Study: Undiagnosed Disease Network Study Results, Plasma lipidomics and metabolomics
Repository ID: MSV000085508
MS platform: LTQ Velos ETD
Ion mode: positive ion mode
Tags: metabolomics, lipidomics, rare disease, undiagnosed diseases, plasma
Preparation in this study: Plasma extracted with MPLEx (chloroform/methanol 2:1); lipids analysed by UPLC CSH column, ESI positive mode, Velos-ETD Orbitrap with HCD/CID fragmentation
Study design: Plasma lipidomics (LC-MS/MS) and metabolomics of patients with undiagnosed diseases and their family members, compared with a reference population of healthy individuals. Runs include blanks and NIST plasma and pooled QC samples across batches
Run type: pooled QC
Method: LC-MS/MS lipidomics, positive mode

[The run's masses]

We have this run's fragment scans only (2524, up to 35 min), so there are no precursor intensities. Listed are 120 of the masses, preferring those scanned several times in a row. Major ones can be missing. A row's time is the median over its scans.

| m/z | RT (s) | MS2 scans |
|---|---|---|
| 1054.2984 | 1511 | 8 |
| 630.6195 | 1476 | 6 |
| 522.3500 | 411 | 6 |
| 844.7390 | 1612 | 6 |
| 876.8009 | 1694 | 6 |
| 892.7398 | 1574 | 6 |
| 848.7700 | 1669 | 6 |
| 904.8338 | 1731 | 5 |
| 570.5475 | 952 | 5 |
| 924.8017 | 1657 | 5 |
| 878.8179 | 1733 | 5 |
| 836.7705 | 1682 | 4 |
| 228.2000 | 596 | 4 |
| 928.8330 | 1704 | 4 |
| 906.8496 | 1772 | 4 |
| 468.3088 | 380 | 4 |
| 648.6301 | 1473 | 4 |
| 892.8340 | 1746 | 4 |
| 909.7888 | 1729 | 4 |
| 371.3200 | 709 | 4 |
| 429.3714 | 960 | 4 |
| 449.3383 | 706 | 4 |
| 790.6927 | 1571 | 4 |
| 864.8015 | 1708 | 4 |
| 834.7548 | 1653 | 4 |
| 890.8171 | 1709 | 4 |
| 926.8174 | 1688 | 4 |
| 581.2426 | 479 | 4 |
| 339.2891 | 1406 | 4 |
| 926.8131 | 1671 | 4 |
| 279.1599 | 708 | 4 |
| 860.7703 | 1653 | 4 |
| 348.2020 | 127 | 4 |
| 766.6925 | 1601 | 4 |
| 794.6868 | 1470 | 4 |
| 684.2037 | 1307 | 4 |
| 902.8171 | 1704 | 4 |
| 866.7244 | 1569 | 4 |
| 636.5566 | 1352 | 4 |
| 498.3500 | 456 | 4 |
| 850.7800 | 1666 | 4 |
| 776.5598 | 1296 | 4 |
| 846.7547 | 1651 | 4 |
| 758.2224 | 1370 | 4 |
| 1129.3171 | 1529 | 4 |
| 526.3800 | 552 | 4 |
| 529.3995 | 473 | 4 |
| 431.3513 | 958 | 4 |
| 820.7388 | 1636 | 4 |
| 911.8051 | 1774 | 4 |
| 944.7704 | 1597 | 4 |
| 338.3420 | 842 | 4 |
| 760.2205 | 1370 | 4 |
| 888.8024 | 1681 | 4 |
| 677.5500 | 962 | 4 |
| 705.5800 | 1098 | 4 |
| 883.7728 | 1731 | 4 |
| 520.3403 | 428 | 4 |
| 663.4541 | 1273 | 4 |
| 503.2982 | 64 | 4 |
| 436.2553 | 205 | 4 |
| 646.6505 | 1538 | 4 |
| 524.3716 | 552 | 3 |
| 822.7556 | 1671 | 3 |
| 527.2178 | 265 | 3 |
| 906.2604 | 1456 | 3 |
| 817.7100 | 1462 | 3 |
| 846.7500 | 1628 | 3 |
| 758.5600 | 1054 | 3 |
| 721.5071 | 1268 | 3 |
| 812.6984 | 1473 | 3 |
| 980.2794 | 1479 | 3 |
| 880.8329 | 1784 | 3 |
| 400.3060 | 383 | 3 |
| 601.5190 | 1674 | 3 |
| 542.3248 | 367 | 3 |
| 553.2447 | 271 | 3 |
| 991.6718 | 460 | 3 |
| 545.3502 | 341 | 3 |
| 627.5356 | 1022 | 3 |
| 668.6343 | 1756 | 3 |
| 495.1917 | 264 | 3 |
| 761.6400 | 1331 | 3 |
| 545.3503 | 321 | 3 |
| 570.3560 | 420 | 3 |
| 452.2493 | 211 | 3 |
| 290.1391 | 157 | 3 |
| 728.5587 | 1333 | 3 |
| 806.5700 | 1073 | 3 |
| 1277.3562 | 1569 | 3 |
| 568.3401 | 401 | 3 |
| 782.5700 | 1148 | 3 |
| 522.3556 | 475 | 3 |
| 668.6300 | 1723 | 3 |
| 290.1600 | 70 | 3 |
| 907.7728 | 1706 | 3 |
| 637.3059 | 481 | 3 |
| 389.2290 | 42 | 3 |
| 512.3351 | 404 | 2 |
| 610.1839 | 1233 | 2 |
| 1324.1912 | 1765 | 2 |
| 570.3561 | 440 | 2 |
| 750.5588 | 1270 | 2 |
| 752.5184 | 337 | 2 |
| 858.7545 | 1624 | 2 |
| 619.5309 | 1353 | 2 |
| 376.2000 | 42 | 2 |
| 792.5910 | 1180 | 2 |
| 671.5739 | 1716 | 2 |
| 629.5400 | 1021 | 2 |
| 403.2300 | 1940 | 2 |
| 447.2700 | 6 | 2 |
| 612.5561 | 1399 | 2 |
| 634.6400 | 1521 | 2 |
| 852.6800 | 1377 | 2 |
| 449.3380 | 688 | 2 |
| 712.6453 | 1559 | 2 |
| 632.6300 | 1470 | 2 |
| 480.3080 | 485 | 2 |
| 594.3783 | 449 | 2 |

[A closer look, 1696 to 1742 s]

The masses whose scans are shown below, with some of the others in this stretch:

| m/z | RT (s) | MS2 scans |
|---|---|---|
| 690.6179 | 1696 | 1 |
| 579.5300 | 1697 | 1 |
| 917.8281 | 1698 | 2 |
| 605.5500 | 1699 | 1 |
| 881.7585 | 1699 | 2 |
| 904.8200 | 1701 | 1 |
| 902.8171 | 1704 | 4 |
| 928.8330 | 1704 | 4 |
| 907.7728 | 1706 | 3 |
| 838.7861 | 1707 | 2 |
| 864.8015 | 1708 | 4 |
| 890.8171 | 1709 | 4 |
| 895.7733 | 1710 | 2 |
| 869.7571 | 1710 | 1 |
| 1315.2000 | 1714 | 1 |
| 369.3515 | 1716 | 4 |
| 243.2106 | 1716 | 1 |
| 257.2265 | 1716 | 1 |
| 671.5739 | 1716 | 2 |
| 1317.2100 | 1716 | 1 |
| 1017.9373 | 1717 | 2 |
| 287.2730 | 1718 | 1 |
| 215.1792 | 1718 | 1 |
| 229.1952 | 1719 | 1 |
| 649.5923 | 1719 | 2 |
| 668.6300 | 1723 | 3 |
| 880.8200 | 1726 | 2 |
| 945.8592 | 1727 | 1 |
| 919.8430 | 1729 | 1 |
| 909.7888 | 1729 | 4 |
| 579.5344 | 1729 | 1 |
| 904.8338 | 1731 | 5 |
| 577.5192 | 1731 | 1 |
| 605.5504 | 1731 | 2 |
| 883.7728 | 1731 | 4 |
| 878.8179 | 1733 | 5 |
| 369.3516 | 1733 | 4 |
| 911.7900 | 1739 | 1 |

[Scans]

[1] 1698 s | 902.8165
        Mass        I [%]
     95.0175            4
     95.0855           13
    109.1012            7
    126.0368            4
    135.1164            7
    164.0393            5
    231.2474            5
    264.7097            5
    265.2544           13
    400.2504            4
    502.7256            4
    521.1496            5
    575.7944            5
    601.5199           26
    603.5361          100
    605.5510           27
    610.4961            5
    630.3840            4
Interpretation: Level 3: TG 54:3 | C57H104O6 | [M+NH4]+. Only the total of carbons and double bonds is known.
Fragment ions:
605.5510 C39H73O4+
603.5361 C39H71O4+
601.5199 C39H69O4+
265.2544 C18H33O+
135.1164 C10H15+
109.1012 C8H13+
95.0855 C7H11+

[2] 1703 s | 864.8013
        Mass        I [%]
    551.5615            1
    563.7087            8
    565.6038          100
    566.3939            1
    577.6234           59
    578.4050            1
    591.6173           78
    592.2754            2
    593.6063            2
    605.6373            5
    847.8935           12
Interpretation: The ion is C54H106NO6+. A better scan would help confirm this.

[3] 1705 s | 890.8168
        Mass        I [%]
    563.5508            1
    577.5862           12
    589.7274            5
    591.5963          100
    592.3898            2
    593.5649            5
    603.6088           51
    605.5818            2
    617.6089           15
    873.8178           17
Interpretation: Tentative composition C56H108NO6+. (p = 0.75).
Fragment ions:
873.8178 C56H107NO5+•
603.6088 C41H79O2+

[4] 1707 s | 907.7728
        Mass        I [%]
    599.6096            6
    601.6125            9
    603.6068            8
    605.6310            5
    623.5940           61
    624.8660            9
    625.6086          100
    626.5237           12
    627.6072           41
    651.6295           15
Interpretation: Comes out with scan 1, and the two masses fit one molecule, C57H104O6, as [M+NH4]+ there and [M+Na]+ here. That would make the ion C57H104NaO6+.

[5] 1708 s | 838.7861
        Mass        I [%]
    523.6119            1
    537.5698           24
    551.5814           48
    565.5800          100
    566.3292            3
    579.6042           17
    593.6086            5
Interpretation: Tentative composition C52H104NO6+. (p = 0.86)

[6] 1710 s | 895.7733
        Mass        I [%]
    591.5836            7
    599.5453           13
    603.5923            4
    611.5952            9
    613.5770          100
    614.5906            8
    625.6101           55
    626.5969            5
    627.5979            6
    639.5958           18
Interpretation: Likely formula C56H104O6 ([M+Na]+, ion C56H104NaO6+). (p = 0.92). Likely class: Glycerolipids. A better scan would help confirm this.
Fragment ions:
639.5958 C40H79O5+
613.5770 C38H77O5+
611.5952 C39H79O4+

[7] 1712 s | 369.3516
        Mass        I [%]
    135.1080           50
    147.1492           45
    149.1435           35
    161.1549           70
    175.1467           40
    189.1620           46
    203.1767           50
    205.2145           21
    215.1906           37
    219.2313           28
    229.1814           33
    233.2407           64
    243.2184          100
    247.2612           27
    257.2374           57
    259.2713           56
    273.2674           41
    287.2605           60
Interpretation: The ion is C27H45+. A better scan would help confirm this. Some main peaks are unassigned, so the spectrum may be mixed.

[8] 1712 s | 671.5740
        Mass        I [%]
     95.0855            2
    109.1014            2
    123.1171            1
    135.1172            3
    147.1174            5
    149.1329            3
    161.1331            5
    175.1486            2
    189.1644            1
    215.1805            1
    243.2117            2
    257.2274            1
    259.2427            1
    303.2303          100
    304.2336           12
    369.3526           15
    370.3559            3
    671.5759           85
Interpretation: Tentatively the lipid CE 18:2 (C45H76O2, [M+Na]+). (p = 0.58).
Fragment ions:
671.5759 C45H76NaO2+ precursor
369.3526 C27H45+
303.2303 C18H32NaO2+
161.1331 C12H17+
147.1174 C11H15+

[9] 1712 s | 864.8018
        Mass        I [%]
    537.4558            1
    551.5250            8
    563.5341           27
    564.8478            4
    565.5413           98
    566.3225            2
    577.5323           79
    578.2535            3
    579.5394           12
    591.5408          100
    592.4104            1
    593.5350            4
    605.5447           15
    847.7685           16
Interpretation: The ion is C54H106NO6+.

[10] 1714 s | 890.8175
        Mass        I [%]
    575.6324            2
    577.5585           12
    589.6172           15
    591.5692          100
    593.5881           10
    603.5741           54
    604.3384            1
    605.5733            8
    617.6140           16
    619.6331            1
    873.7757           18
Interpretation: Elutes with scan 6, and the two masses fit one molecule, C56H104O6, as [M+Na]+ there and [M+NH4]+ here. The ion is then C56H108NO6+.
Fragment ions:
603.5741 C40H75O3+
593.5881 C39H77O3+
591.5692 C39H75O3+
577.5585 C38H73O3+

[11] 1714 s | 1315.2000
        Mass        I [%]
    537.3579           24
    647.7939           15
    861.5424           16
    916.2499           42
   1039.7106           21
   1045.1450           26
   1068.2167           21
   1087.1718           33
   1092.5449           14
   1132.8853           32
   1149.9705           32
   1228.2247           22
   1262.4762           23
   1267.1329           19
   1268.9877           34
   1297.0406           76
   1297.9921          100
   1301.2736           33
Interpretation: The ion is C90H156NO4+. Another ion of the same compound would help confirm this. Some main peaks are unassigned, so the spectrum may be mixed.

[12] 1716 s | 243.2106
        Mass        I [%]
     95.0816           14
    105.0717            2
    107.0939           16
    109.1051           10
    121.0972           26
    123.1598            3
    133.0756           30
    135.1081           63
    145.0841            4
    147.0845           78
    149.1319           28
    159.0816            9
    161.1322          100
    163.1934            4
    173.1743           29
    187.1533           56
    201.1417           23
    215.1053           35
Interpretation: The ion is C18H27+. A better scan would help confirm this. Some main peaks are unassigned, so the spectrum may be mixed.

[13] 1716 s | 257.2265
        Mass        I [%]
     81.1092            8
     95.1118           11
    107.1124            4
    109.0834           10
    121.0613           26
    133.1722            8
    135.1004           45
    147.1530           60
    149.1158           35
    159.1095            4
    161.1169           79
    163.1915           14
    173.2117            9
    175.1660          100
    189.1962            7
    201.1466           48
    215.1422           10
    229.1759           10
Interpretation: The ion is C19H29+. A better scan would help confirm this. Some main peaks are unassigned, so the spectrum may be mixed.

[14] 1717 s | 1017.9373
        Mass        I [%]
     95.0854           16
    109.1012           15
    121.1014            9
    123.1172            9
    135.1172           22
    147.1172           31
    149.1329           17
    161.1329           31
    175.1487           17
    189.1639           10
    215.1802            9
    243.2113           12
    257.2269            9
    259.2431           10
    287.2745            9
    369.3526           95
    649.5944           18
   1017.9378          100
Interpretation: Fragments with one fitting formula: 161.1329 C12H17+, 149.1329 C11H17+, 147.1172 C11H15+, 135.1172 C10H15+, 123.1172 C9H15+, 121.1014 C9H13+, 109.1012 C8H13+, 95.0854 C7H11+. No formula scored well. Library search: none.

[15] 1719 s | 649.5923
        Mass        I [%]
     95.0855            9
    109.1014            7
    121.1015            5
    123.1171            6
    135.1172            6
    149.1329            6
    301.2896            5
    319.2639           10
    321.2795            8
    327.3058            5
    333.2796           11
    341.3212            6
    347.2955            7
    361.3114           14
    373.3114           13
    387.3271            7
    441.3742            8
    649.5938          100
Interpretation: Comes out with scan 8, and together they fit one molecule, C45H76O2, as [M+Na]+ there and [M+H]+ here. Tentatively the lipid CE 18:2 (C45H76O2, [M+H]+). (p = 0.51).
Fragment ions:
649.5938 C45H77O2+ precursor
441.3742 C30H49O2+
387.3271 C26H43O2+
373.3114 C25H41O2+
361.3114 C24H41O2+
347.2955 C23H39O2+
341.3212 C25H41+
333.2796 C22H37O2+
327.3058 C24H39+
321.2795 C21H37O2+
319.2639 C21H35O2+
301.2896 C22H37+
149.1329 C11H17+
135.1172 C10H15+
123.1171 C9H15+
121.1015 C9H13+
109.1014 C8H13+
95.0855 C7H11+

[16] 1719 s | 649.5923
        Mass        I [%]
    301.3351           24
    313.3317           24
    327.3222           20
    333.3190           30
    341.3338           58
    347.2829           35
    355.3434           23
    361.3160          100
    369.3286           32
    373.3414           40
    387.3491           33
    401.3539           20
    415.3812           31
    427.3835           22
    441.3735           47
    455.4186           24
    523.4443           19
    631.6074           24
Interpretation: Comes out with scan 8, and the two masses fit one molecule, C45H76O2, as [M+Na]+ there and [M+H]+ here. The ion is then C45H77O2+.

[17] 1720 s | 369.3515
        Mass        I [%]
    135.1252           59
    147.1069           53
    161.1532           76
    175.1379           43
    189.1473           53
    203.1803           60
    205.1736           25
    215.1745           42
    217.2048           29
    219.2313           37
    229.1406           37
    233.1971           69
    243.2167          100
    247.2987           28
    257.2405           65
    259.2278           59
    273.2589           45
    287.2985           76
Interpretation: The ion is C27H45+. A better scan would help confirm this. Some main peaks are unassigned, so the spectrum may be mixed.

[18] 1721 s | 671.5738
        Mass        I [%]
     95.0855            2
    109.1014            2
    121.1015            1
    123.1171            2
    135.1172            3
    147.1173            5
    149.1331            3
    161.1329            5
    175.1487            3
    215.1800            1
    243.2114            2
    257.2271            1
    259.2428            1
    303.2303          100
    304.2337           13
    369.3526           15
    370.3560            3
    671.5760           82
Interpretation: Tentatively the lipid CE 18:2 (C45H76O2, [M+Na]+). (p = 0.58).
Fragment ions:
671.5760 C45H76NaO2+ precursor
369.3526 C27H45+
303.2303 C18H32NaO2+
161.1329 C12H17+
147.1173 C11H15+

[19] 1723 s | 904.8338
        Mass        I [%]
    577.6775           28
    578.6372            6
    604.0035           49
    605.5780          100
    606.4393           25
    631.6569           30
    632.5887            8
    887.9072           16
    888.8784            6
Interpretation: Tentative composition C57H110NO6+.

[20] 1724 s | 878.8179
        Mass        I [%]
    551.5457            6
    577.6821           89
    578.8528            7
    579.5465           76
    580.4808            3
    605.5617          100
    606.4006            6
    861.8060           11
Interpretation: Tentative composition C55H108NO6+.

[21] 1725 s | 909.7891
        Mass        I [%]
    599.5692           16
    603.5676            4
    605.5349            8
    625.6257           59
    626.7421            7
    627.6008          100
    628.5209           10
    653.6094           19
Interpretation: The ion is C57H106NaO6+. A better scan would help confirm this.

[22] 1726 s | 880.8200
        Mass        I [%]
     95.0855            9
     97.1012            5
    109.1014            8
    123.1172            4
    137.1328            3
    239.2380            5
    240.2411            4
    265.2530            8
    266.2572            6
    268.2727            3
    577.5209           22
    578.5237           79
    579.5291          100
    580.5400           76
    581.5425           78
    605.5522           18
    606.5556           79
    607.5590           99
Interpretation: The ion is C55H108NO6+. The selected precursor is its M+2 isotope peak.

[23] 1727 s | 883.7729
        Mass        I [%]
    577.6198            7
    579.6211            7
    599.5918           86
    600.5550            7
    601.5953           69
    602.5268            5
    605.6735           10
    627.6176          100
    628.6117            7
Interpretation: The ion is C55H104NaO6+. A better scan would help confirm this.

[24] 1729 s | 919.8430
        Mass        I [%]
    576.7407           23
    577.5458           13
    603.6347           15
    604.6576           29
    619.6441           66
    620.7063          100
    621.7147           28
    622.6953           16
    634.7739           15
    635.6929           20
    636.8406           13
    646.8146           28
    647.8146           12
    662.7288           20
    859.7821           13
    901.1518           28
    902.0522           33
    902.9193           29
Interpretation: Tentative composition C57H111N2O6+. Another ion of the same compound would help confirm this.

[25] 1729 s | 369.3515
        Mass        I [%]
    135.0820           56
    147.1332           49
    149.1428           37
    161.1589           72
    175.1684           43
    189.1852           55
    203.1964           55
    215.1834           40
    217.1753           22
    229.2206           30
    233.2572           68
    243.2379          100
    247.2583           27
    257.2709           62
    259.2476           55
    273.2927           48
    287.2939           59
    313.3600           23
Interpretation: Tentative composition C27H45+. A better scan would help confirm this. Some main peaks are unassigned, so the spectrum may be mixed.

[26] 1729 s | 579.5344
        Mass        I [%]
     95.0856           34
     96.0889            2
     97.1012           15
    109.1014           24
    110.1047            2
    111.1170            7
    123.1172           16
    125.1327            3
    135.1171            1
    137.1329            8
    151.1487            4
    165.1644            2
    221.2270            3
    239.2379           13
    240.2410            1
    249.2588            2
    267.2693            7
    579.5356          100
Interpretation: Tentative composition C37H71O4+.
Fragment ions:
579.5356 C37H71O4+ precursor
267.2693 C18H35O+
249.2588 C18H33+
239.2379 C16H31O+
221.2270 C16H29+
165.1644 C12H21+
151.1487 C11H19+
137.1329 C10H17+
135.1171 C10H15+
125.1327 C9H17+
123.1172 C9H15+
111.1170 C8H15+
109.1014 C8H13+
97.1012 C7H13+
95.0856 C7H11+

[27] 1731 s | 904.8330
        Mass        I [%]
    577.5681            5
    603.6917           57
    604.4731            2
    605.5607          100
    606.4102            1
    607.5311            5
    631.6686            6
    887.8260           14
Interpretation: Tentative composition C57H110NO6+.

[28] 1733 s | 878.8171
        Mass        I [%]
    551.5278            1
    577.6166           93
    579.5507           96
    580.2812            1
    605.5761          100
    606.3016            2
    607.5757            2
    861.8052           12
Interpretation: The ion is C55H108NO6+. (p = 0.95) Likely class: Glycerolipids.

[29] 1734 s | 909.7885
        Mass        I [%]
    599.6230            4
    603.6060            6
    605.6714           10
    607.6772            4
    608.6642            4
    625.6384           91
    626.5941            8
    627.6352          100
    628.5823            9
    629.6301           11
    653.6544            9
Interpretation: The ion is C57H106NaO6+. A better scan would help confirm this.

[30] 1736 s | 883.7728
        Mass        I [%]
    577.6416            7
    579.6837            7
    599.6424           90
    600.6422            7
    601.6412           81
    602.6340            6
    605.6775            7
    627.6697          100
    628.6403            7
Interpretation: The ion is C55H104NaO6+. A better scan would help confirm this.

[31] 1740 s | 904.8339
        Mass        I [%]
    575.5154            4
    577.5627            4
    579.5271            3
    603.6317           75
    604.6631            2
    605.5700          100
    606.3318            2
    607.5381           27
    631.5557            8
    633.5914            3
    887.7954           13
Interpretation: Tentative composition C57H110NO6+.

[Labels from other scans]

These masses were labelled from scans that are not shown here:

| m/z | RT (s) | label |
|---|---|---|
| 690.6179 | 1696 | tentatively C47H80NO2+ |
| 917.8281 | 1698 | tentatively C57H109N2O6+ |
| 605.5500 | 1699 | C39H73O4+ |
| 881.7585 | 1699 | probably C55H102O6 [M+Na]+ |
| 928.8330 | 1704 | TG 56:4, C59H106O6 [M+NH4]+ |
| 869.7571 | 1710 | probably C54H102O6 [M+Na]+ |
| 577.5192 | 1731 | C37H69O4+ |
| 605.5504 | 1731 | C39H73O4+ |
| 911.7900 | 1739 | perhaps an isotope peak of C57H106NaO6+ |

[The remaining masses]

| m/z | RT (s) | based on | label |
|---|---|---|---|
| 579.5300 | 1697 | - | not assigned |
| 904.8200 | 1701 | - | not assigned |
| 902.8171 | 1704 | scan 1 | TG 54:3, C57H104O6 [M+NH4]+ |
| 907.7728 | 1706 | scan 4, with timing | probably [M+Na]+ of the molecule that gives 902.8171 (TG 54:3) |
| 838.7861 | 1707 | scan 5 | tentatively C52H104NO6+ |
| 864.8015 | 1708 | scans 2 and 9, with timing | probably [M+NH4]+ of the molecule that gives 869.7571 (C54H102O6) |
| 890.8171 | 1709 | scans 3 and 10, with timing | probably [M+NH4]+ of the molecule that gives 895.7733 (C56H104O6) |
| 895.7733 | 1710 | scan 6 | probably C56H104O6 [M+Na]+ |
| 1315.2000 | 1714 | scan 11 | probably C90H156NO4+ (the spectrum may be mixed) |
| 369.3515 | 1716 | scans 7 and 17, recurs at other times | probably C27H45+ (the spectrum may be mixed) (perhaps background, or a peak's tail) |
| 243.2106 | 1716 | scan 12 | probably C18H27+ (the spectrum may be mixed) |
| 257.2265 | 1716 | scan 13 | probably C19H29+ (the spectrum may be mixed) |
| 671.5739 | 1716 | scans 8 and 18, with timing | probably [M+Na]+ of the molecule that gives 649.5923 (tentatively CE 18:2) |
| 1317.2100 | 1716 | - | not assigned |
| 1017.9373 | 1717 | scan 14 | not assigned |
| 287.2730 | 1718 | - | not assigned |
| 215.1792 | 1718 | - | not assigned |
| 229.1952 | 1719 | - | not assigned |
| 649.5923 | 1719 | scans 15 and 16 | tentatively CE 18:2, C45H76O2 [M+H]+ |
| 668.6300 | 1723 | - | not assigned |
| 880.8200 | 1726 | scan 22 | perhaps an isotope peak of C55H108NO6+ |
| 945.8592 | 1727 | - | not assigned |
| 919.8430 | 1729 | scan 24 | tentatively C57H111N2O6+ |
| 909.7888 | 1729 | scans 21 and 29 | probably C57H106NaO6+ |
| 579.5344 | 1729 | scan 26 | tentatively C37H71O4+ |
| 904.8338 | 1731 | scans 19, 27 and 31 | tentatively C57H110NO6+ |
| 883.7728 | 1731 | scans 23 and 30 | probably C55H104NaO6+ |
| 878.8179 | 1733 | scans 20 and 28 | tentatively C55H108NO6+ |
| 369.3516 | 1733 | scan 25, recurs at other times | tentatively C27H45+ (the spectrum may be mixed) (perhaps background, or a peak's tail) |

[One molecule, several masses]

- At 1704 s, 2 masses probably come from one molecule, TG 54:3 (C57H104O6): 902.8171 [M+NH4]+ and 907.7728 [M+Na]+.
- At 1710 s, 2 masses probably come from one molecule, C56H104O6: 895.7733 [M+Na]+ and 890.8171 [M+NH4]+.
- At 1710 s, 2 masses probably come from one molecule, C54H102O6: 869.7571 [M+Na]+ and 864.8015 [M+NH4]+.
- At 1719 s, 2 masses probably come from one molecule, tentatively CE 18:2 (C45H76O2): 649.5923 [M+H]+ and 671.5739 [M+Na]+.